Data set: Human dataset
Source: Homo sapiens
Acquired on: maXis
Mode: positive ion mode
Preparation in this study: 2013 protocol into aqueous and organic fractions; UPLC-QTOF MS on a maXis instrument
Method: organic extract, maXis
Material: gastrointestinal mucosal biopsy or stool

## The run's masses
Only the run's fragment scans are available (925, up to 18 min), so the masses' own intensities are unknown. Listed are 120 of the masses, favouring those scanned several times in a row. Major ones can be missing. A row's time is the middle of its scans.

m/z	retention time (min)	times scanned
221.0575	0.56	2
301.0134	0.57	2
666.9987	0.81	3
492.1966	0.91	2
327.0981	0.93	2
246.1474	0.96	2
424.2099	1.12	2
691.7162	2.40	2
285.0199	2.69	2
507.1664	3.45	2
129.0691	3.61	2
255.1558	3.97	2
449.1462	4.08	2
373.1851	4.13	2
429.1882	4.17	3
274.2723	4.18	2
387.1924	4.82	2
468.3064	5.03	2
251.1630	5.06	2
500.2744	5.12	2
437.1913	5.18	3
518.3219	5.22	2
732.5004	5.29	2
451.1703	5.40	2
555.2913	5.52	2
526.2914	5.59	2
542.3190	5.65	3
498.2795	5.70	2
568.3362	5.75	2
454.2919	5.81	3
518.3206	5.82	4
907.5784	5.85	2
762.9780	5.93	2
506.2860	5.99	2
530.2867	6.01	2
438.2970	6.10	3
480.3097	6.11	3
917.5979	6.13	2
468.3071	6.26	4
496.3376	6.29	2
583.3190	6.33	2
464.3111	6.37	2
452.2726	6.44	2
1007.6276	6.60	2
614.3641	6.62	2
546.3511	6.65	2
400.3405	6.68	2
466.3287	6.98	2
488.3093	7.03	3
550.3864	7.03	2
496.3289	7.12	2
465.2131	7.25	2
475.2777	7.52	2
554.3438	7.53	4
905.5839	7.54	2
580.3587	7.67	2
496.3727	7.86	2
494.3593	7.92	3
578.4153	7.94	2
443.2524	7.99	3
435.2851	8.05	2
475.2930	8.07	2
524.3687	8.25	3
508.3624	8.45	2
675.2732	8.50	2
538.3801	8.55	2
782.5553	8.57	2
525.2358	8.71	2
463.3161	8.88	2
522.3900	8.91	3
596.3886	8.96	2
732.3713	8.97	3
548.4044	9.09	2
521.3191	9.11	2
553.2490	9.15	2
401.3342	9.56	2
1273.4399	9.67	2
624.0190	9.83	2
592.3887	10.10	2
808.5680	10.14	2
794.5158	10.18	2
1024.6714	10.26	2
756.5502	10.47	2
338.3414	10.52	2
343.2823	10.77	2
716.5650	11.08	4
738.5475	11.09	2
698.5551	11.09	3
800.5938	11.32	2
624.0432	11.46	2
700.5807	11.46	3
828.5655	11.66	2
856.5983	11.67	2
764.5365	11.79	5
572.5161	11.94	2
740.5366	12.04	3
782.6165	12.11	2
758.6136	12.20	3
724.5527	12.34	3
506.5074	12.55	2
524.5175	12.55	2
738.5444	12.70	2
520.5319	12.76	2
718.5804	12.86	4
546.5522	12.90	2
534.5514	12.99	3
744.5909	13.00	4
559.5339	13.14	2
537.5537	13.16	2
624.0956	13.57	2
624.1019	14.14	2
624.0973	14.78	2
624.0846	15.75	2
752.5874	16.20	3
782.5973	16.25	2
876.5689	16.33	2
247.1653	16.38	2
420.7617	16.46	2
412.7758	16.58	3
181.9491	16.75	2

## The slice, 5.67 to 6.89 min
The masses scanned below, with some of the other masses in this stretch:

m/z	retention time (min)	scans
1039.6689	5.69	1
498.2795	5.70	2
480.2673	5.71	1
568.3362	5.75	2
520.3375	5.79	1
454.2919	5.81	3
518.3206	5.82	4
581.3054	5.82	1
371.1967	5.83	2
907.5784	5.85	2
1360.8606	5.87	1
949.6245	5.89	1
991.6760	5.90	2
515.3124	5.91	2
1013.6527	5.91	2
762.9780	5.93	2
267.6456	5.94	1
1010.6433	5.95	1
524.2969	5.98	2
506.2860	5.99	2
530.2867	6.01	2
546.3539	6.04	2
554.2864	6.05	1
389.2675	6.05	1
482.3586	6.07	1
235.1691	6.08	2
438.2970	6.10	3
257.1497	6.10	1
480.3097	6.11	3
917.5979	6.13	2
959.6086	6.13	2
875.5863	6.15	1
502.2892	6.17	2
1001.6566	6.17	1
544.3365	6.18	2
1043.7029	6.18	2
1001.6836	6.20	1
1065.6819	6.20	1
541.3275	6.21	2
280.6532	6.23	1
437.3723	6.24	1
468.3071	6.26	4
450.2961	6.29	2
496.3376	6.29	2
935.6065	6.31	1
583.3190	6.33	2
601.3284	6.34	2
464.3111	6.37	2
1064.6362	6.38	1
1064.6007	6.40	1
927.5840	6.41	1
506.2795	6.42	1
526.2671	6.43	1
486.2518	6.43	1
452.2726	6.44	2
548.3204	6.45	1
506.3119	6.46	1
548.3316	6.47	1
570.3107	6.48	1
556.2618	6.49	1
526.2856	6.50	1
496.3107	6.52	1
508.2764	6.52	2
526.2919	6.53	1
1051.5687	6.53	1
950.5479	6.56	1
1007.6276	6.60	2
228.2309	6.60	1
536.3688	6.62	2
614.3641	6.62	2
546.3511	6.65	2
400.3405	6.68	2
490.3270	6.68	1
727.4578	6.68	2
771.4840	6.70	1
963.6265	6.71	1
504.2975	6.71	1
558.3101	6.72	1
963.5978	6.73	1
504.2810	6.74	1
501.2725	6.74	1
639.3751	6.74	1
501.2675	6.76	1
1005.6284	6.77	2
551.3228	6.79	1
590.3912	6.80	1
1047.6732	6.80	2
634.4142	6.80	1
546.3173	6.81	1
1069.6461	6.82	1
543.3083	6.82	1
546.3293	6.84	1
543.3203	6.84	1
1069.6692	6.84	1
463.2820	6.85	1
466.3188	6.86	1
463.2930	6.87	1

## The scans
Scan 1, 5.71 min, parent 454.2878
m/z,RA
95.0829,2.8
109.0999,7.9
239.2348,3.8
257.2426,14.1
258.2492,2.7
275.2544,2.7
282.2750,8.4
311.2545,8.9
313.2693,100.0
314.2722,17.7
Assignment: Composition C21H45NO7P+; not identified further. Estimated probability 1.00.
Fragment ions:
- 313.2693 C19H37O3+
- 311.2545 C19H35O3+
- 282.2750 C18H36NO+
- 109.0999 C8H13+

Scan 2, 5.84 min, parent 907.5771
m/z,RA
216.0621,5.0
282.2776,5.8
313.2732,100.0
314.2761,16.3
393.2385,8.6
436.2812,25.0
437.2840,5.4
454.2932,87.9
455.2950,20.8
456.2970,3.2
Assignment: Composition C42H89N2O14P2+; not identified further. Estimated probability 1.00.
Fragment ions:
- 282.2776 C18H36NO+

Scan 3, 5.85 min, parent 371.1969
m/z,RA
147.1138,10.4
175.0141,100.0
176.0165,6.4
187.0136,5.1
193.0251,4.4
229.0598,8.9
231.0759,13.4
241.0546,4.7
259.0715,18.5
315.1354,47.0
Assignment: Ion C19H32O5P+, likely [M+H]+ of C19H31O5P; structure open. Estimated probability 0.73.
Fragment ions:
- 315.1354 C15H24O5P+ (C4H8 lost)
- 259.0715 C11H16O5P+
- 231.0759 C10H16O4P+
- 229.0598 C10H14O4P+
- 193.0251 C6H10O5P+
- 187.0136 C7H8O4P+
- 175.0141 C6H8O4P+
Structure candidates for C19H31O5P [M+H]+, most likely first:
- CC1(CO)COP(=O)(Oc2ccc(C(C)(C)C)cc2C(C)(C)C)OC1 (in silico) 0.15
- something else 0.85

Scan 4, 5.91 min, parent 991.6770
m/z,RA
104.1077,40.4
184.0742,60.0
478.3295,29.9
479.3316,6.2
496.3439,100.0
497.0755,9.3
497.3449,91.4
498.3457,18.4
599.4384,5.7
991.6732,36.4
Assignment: Tentative composition C48H101N2O14P2+. This scan alone may not settle the call. Estimated probability 0.82.
Fragment ions:
- 991.6732 precursor
- 104.1077 C5H14NO+

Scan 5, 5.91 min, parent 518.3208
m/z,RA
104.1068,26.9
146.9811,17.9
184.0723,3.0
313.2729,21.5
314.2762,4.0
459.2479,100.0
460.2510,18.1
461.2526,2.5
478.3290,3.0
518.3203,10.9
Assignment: [M+Na]+ of C24H50NO7P. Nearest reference: LPC 16:0; the fit is partial.
Fragment ions:
- 518.3203 precursor
- 459.2479 C21H41NaO7P+ (C3H9N lost)
- 313.2729 C19H37O3+
- 146.9811 C2H5NaO4P+
- 104.1068 C5H14NO+

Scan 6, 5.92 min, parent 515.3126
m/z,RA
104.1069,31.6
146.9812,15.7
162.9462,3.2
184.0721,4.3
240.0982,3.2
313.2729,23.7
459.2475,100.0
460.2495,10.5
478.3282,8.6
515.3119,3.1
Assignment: Tentative composition C26H47N2O6S+. This ion alone may not settle the call. Estimated probability 0.81.
Fragment ions:
- 515.3119 precursor
- 459.2475 C22H39N2O6S+ (C4H8 lost)
- 313.2729 C19H37O3+
- 104.1069 C5H14NO+

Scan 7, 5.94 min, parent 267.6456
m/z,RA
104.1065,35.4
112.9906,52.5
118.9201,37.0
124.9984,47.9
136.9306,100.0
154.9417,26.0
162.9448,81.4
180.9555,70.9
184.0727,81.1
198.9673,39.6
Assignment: Unassigned.

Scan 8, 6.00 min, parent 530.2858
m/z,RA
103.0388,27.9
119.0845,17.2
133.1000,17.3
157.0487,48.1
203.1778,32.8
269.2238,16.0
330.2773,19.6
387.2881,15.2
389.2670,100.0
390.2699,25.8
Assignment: Ion C26H45NO8P+, likely [M+H]+ of C26H44NO8P; structure open. Estimated probability 0.96.
Fragment ions:
- 389.2670 C24H37O4+
- 387.2881 C25H39O3+
- 330.2773 C22H36NO+
- 269.2238 C20H29+
- 203.1778 C15H23+
- 157.0487 C7H9O4+
- 133.1000 C10H13+
- 119.0845 C9H11+
- 103.0388 C4H7O3+
Structure candidates for C26H44NO8P [M+H]+, most likely first:
- CCCCCC=CCC=CCC=CCC=CCCCC(=O)OCC(COP(=O)(O)OCCN)OC=O (in silico) 0.07
- CCCCCC=CCC=CCC=CCC=CCCCC(=O)OC(COC=O)COP(=O)(O)OCCN (in silico) 0.06
- something else 0.87

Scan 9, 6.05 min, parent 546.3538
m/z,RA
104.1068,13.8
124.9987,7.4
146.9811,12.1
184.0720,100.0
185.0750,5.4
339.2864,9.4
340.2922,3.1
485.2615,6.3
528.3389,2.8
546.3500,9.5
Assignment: Ion C28H53NO7P+, likely [M+H]+ of C28H52NO7P; structure open. Estimated probability 0.98. Likely class: Glycerophospholipids.
Fragment ions:
- 546.3500 precursor
- 339.2864 C21H39O3+
- 184.0720 C5H15NO4P+
- 124.9987 C2H6O4P+
- 104.1068 C5H14NO+

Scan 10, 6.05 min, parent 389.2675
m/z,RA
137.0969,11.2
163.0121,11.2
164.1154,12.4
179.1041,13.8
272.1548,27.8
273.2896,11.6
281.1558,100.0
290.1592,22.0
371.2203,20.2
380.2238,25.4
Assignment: Composition C24H37O4+; not identified further. This scan alone may not settle the call. Much of the strong signal is not assigned to this ion.

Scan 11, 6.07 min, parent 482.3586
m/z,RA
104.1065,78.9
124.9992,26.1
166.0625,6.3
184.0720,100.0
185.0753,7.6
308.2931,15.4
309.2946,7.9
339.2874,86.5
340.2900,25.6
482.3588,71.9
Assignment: Probably LPC O-16:0, C24H52NO6P, as [M+H]+. Estimated probability 0.76.
Fragment ions:
- 482.3588 precursor
- 339.2874 C21H39O3+
- 184.0720 C5H15NO4P+
- 166.0625 C5H13NO3P+
- 124.9992 C2H6O4P+
- 104.1065 C5H14NO+

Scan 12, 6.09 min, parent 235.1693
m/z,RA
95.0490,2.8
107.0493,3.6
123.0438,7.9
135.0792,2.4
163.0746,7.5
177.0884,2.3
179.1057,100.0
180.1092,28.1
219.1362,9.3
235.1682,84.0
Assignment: Likely 3,5-Ditert-butyl-4-hydroxybenzaldehyde, CC(C)(C)c1cc(C=O)cc(C(C)(C)C)c1O (C15H22O2, [M+H]+). Estimated probability 0.90.
Fragment ions:
- 235.1682 precursor
- 219.1362 C14H19O2+ (CH4 lost)
- 179.1057 C11H15O2+ (*c1cc(C=O)cc(C(C)(C)C)c1O)
- 163.0746 C10H11O2+ (C5H12 lost)
- 123.0438 C7H7O2+
Structure candidates for C15H22O2 [M+H]+, most likely first:
- 3,5-Ditert-butyl-4-hydroxybenzaldehyde, CC(C)(C)c1cc(C=O)cc(C(C)(C)C)c1O 0.90
- 3,5-Di-tert-butylsalicylaldehyde, CC(C)(C)c1cc(C=O)c(O)c(C(C)(C)C)c1 0.05
- something else 0.05

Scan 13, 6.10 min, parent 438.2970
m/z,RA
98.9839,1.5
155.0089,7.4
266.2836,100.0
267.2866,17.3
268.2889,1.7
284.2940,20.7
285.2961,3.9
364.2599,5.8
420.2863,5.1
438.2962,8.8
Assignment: Lipid LPE O-16:1 (C21H44NO6P, [M+H]+), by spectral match.
Fragment ions:
- 438.2962 precursor
- 420.2863 C21H43NO5P+ (H2O lost)
- 364.2599 C18H39NO4P+ (C3H6O2 lost)
- 284.2940 C18H38NO+
- 266.2836 C18H36N+
- 155.0089 C3H8O5P+
- 98.9839 H4O4P+

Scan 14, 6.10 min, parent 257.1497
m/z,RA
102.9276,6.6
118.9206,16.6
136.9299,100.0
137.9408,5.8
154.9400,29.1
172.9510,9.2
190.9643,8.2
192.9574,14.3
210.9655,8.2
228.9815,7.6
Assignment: Elutes with scan 12, and together they fit one molecule, C15H22O2, as [M+H]+ there and [M+Na]+ here. So this ion is probably C15H22NaO2+.

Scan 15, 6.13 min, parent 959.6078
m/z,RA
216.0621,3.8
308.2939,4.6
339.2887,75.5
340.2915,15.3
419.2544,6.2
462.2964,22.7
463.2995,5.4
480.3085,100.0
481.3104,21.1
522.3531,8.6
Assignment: Composition C46H93N2O14P2+; not identified further. Estimated probability 0.97.
Fragment ions:
- 308.2939 C20H38NO+

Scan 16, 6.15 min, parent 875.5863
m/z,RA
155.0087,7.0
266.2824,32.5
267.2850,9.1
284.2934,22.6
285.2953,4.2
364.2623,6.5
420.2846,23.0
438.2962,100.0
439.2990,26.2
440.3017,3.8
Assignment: Comes out with scan 13, and together they fit one molecule, C21H44NO6P, as [M+H]+ there and [2M+H]+ here. That would make the ion C42H89N2O12P2+.
Fragment ions:
- 284.2934 C18H38NO+
- 266.2824 C18H36N+

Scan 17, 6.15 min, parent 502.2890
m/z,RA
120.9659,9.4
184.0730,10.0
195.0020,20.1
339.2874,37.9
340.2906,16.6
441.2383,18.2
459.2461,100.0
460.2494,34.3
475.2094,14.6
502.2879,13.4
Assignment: Composition C23H46NNaO7P+; not identified further. Estimated probability 1.00.
Fragment ions:
- 502.2879 precursor
- 459.2461 C21H41NaO7P+ (C2H5N lost)
- 441.2383 C21H39NaO6P+ (C2H7NO lost)
- 195.0020 C3H9NaO6P+

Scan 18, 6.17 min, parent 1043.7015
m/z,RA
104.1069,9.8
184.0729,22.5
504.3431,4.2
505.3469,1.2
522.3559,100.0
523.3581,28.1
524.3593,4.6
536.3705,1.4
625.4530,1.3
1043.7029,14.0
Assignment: Composition C52H105N2O14P2+; not identified further. Much of the strong signal is not assigned to this ion.

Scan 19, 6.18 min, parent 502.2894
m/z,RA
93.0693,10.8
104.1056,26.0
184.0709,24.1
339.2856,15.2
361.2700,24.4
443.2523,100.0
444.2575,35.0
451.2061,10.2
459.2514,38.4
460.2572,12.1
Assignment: Tentative composition C23H46NNaO7P+. This scan alone may not settle the call. Estimated probability 0.78.
Fragment ions:
- 361.2700 C21H38NaO3+
- 104.1056 C5H14NO+
- 93.0693 C7H9+

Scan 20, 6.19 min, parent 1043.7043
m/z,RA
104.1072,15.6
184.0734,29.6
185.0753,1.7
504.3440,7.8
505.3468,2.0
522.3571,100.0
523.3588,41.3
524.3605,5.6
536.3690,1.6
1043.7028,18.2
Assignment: Composition C52H105N2O14P2+; not identified further. Much of the strong signal is not assigned to this ion.

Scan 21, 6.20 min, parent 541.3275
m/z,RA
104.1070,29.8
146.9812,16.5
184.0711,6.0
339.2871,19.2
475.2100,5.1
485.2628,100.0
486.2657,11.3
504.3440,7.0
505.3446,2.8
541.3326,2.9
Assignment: Neutral losses: C4H8 to 485.2628. Small ions: 104.1070 C5H14NO+. Possible markers: 104.1070 (choline).

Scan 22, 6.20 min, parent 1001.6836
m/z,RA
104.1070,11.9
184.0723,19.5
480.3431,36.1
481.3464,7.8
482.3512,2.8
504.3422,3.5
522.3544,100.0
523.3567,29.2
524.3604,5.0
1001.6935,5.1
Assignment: Tentative composition C58H94N2NaO10+. This ion alone may not settle the call. Much of the strong signal is not assigned to this ion.

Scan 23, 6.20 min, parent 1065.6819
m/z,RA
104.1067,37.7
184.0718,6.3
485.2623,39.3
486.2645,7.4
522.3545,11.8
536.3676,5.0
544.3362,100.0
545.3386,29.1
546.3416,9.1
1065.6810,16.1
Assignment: Composition C52H104N2NaO14P2+; not identified further. Much of the strong signal is not assigned to this ion.

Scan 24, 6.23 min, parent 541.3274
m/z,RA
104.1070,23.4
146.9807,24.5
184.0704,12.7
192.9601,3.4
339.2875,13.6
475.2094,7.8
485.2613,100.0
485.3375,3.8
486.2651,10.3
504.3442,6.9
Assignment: Neutral losses: C4H8 to 485.2613. Small ions: 104.1070 C5H14NO+. Possible markers: 104.1070 (choline).

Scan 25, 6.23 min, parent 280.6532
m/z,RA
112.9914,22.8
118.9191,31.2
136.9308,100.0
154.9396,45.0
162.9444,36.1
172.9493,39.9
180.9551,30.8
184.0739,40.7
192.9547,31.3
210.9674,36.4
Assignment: Likely inorganic or metal-containing ion. Estimated probability 0.80.

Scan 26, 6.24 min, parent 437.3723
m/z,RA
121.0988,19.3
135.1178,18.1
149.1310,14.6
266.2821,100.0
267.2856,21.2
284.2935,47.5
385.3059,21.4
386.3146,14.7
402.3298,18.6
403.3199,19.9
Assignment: Formula candidates: C26H49N2O3+ 0.50. The first would be C26H48N2O3 as [M+H]+. If C26H49N2O3+: fragment formulas: 284.2935 C18H38NO+, 266.2821 C18H36N+, 149.1310 C11H17+.

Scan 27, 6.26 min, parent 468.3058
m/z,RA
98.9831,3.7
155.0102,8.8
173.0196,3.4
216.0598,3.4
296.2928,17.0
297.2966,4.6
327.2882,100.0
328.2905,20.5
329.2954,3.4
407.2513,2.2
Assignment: lysophosphatidylethanolamine; LPE 17:0; C22H46NO7P; [M+H]+.
Fragment ions:
- 327.2882 C20H39O3+
- 296.2928 C19H38NO+
- 155.0102 C3H8O5P+

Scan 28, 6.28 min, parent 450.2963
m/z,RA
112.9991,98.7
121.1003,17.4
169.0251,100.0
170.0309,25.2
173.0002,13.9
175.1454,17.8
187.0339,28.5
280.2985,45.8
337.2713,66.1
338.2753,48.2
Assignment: No annotation.

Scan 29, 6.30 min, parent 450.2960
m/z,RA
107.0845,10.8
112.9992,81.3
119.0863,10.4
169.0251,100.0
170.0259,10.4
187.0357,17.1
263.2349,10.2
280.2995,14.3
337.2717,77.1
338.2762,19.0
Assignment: Tentative composition C22H45NO6P+. This ion alone may not settle the call. Estimated probability 0.56.
Fragment ions:
- 337.2717 C21H37O3+
- 280.2995 C19H38N+
- 263.2349 C18H31O+
- 187.0357 C4H12O6P+
- 169.0251 C4H10O5P+
- 119.0863 C9H11+
- 112.9992 CH6O4P+
- 107.0845 C8H11+

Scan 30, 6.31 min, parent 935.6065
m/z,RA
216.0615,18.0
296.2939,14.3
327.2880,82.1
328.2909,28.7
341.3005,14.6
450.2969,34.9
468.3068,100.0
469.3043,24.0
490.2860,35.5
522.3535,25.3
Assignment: Appears at about the same time as scan 27, and the two masses fit one molecule, C22H46NO7P, as [M+H]+ there and [2M+H]+ here. That would make the ion C44H93N2O14P2+.
Fragment ions:
- 522.3535 C26H53NO7P+
- 341.3005 C21H41O3+
- 296.2939 C19H38NO+
- 216.0615 C5H15NO6P+

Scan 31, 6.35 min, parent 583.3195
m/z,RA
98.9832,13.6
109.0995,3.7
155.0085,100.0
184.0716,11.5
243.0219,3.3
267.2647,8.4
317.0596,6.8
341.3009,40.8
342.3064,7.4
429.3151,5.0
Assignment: Probably LPI 18:0, C27H53O12P, as [M+H-H2O]+. Estimated probability 0.77.
Fragment ions:
- 429.3151 C24H45O6+
- 341.3009 C21H41O3+
- 267.2647 C18H35O+
- 155.0085 C3H8O5P+
- 98.9832 H4O4P+

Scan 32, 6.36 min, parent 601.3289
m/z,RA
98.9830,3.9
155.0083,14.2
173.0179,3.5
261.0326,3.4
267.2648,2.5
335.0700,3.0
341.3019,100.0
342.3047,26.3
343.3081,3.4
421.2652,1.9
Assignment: Tentatively the lipid LPI 18:0 (C27H53O12P, [M+H]+). Estimated probability 0.59.
Fragment ions:
- 341.3019 C21H41O3+
- 155.0083 C3H8O5P+

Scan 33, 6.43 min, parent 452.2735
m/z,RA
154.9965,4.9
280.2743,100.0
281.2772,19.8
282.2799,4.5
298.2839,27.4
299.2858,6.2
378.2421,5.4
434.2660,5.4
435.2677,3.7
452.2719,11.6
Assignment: Tentative composition C21H43NO7P+. This scan alone may not settle the call. Estimated probability 0.73.
Fragment ions:
- 452.2719 precursor
- 434.2660 C21H41NO6P+ (H2O lost)

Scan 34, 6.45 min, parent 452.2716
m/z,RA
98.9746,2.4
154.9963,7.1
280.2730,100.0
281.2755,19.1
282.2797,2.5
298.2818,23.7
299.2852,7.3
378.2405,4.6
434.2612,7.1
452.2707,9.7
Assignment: Tentative composition C21H43NO7P+. This scan alone may not settle the call. Estimated probability 0.71.
Fragment ions:
- 452.2707 precursor
- 434.2612 C21H41NO6P+ (H2O lost)
- 378.2405 C18H37NO5P+ (C3H6O2 lost)

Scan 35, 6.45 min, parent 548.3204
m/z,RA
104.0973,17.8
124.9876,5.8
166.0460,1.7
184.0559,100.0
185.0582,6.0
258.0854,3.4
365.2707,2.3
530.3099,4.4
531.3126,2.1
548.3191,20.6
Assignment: Formula candidates: C30H46NO8+ 0.73. The first would be C30H45NO8 as [M+H]+.

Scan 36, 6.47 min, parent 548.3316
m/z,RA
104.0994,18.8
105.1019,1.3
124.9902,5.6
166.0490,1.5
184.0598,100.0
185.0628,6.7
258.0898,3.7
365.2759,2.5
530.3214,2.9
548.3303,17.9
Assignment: Tentative composition C24H51O13+. The selected precursor is its M+1 isotope peak.

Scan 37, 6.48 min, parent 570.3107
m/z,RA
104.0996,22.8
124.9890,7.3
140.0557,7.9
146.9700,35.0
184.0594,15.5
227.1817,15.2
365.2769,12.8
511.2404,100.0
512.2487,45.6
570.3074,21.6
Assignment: Neutral losses: C3H9N to 511.2404.

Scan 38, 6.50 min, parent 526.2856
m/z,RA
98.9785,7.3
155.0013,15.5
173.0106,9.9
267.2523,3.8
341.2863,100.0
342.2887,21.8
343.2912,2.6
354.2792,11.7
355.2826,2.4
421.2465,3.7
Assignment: Tentative composition C27H45NO7P+. This scan alone may not settle the call.

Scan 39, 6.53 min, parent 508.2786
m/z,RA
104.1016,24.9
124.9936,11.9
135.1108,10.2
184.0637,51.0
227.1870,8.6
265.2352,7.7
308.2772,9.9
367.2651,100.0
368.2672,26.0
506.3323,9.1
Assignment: Small ions: 135.1108 C5H15N2O2+.

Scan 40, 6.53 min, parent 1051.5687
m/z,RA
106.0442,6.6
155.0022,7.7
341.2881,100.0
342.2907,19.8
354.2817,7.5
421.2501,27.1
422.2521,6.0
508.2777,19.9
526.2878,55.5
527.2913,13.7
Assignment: Probably LPE 22:6, C27H44NO7P, as [2M+H]+. This ion alone may not settle the call. Estimated probability 0.77.

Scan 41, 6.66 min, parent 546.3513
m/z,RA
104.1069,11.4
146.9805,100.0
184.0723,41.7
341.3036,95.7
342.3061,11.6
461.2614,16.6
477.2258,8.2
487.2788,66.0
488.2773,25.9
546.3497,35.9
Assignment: Probably LPC 18:0, C26H54NO7P, as [M+Na]+. Estimated probability 0.81.
Fragment ions:
- 546.3497 precursor
- 487.2788 C23H45NaO7P+ (C3H9N lost)
- 461.2614 C21H43NaO7P+ (C5H11N lost)
- 341.3036 C21H41O3+
- 146.9805 C2H5NaO4P+
- 104.1069 C5H14NO+

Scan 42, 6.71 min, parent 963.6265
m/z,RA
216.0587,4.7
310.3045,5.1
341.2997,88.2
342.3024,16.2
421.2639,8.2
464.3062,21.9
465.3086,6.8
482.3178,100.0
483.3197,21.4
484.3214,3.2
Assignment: Composition C46H97N2O14P2+; not identified further. Estimated probability 0.95.
Fragment ions:
- 341.2997 C21H41O3+

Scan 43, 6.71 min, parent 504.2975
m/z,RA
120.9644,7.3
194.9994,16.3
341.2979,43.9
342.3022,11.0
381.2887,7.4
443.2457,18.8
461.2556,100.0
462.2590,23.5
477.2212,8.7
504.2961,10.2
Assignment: Tentative composition C28H42NO7+. The call may need more than this one scan.

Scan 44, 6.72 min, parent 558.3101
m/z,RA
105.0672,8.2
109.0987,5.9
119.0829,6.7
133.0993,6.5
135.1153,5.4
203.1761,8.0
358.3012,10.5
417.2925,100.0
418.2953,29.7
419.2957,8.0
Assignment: Composition C28H49NO8P+; not identified further. Estimated probability 0.99.
Fragment ions:
- 135.1153 C10H15+
- 133.0993 C10H13+

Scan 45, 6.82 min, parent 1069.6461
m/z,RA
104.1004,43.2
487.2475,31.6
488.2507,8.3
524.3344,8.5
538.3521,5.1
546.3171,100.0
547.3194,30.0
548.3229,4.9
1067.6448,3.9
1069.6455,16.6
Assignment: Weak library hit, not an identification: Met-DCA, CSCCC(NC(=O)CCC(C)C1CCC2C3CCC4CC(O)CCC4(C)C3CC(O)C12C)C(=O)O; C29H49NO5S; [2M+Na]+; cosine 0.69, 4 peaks.

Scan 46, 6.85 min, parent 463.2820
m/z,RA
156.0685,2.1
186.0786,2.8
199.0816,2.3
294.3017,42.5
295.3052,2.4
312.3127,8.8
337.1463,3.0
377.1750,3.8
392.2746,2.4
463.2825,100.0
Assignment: Tentative composition C23H44O7P+. This ion alone may not settle the call.

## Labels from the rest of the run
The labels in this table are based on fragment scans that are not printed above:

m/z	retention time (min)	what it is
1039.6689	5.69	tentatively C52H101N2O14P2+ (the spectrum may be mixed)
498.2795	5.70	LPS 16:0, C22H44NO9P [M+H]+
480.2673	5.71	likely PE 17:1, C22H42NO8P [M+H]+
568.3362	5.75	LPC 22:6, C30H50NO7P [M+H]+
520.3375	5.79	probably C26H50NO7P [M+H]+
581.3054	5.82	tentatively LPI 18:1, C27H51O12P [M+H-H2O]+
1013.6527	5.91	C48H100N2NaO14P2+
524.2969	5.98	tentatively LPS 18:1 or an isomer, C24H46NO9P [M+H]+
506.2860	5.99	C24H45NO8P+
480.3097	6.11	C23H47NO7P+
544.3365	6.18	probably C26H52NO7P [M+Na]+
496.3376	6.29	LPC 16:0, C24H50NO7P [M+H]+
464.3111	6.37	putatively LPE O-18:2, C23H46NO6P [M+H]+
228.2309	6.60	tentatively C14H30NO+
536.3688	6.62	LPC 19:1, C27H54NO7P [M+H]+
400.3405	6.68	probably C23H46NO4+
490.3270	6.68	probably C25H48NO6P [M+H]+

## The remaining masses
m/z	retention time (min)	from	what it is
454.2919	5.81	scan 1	C21H45NO7P+
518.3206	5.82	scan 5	tentatively LPC 16:0 or an isomer, C24H50NO7P [M+Na]+
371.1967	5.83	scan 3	probably C19H31O5P [M+H]+
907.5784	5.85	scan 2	C42H89N2O14P2+
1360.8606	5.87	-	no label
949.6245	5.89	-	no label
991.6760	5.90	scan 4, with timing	probably [2M+H]+ of the molecule that gives 518.3206 (tentatively LPC 16:0 or an isomer)
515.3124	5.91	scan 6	tentatively C26H47N2O6S+
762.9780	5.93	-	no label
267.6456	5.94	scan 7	no label
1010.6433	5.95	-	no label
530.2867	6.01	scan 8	probably C26H44NO8P [M+H]+
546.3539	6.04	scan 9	probably C28H52NO7P [M+H]+
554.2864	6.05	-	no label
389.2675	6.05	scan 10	probably C24H37O4+ (the spectrum may be mixed)
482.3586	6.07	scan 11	likely LPC O-16:0, C24H52NO6P [M+H]+
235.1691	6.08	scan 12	likely 3,5-Ditert-butyl-4-hydroxybenzaldehyde, C15H22O2 [M+H]+, usually a lab contaminant
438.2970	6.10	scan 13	putatively LPE O-16:1, C21H44NO6P [M+H]+
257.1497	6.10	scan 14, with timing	probably [M+Na]+ of the molecule that gives 235.1691 (likely 3,5-Ditert-butyl-4-hydroxybenzaldehyde), usually a lab contaminant
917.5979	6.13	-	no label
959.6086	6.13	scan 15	C46H93N2O14P2+
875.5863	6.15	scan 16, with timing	probably [2M+H]+ of the molecule that gives 438.2970 (putatively LPE O-16:1)
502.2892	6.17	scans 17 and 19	C23H46NNaO7P+
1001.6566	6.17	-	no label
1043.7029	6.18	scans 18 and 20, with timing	probably [2M+H]+ of the molecule that gives 544.3365 (C26H52NO7P)
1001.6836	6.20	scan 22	tentatively C58H94N2NaO10+ (the spectrum may be mixed)
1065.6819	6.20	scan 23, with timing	probably [2M+Na]+ of the molecule that gives 544.3365 (C26H52NO7P)
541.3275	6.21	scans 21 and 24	no label
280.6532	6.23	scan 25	probably an inorganic or metal-containing ion
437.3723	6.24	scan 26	no label
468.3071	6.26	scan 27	LPE 17:0, C22H46NO7P [M+H]+
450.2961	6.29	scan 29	tentatively C22H45NO6P+
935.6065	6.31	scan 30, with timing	probably [2M+H]+ of the molecule that gives 468.3071 (LPE 17:0)
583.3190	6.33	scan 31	likely LPI 18:0, C27H53O12P [M+H-H2O]+
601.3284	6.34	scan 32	tentatively LPI 18:0, C27H53O12P [M+H]+
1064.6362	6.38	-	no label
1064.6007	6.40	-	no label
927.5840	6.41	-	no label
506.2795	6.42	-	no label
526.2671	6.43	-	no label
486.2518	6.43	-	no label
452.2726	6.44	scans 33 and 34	tentatively C21H43NO7P+
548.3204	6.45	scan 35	no label
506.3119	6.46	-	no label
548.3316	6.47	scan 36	perhaps an isotope peak of C24H51O13+
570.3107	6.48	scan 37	no label
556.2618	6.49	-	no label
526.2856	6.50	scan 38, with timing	probably [M+H]+ of the molecule that gives 1051.5687 (likely LPE 22:6)
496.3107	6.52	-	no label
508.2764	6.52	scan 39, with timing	probably [M+H-H2O]+ of the molecule that gives 1051.5687 (likely LPE 22:6)
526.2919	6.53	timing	probably [M+H]+ of the molecule that gives 1051.5687 (likely LPE 22:6)
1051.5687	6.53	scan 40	likely LPE 22:6, C27H44NO7P [2M+H]+
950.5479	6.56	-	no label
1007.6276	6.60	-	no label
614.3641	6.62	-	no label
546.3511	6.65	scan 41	likely LPC 18:0, C26H54NO7P [M+Na]+
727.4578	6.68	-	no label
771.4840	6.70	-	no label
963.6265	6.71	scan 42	C46H97N2O14P2+
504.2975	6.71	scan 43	tentatively C28H42NO7+
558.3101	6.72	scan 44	C28H49NO8P+
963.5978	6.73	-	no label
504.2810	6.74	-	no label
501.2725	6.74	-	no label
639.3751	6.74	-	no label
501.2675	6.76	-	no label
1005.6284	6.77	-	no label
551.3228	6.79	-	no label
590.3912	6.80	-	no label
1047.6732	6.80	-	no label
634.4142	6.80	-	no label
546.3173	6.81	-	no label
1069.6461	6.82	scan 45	no label
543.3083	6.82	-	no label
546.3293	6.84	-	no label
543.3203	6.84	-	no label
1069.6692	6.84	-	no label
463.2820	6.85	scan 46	tentatively C23H44O7P+
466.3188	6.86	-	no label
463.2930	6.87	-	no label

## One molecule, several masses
- At 5.82 min, 2 masses probably come from one molecule, tentatively LPC 16:0 or an isomer (C24H50NO7P): 518.3206 [M+Na]+ and 991.6760 [2M+H]+.
- At 6.08 min, 2 masses probably come from one molecule, likely 3,5-Ditert-butyl-4-hydroxybenzaldehyde (C15H22O2), usually a lab contaminant: 235.1691 [M+H]+ and 257.1497 [M+Na]+.
- At 6.10 min, 2 masses probably come from one molecule, putatively LPE O-16:1 (C21H44NO6P): 438.2970 [M+H]+ and 875.5863 [2M+H]+.
- At 6.18 min, 3 masses probably come from one molecule, C26H52NO7P: 544.3365 [M+Na]+, 1043.7029 [2M+H]+ and 1065.6819 [2M+Na]+.
- At 6.26 min, 2 masses probably come from one molecule, LPE 17:0 (C22H46NO7P): 468.3071 [M+H]+ and 935.6065 [2M+H]+.
- At 6.53 min, 4 masses probably come from one molecule, likely LPE 22:6 (C27H44NO7P): 1051.5687 [2M+H]+, 526.2856 [M+H]+, 526.2919 [M+H]+ and 508.2764 [M+H-H2O]+.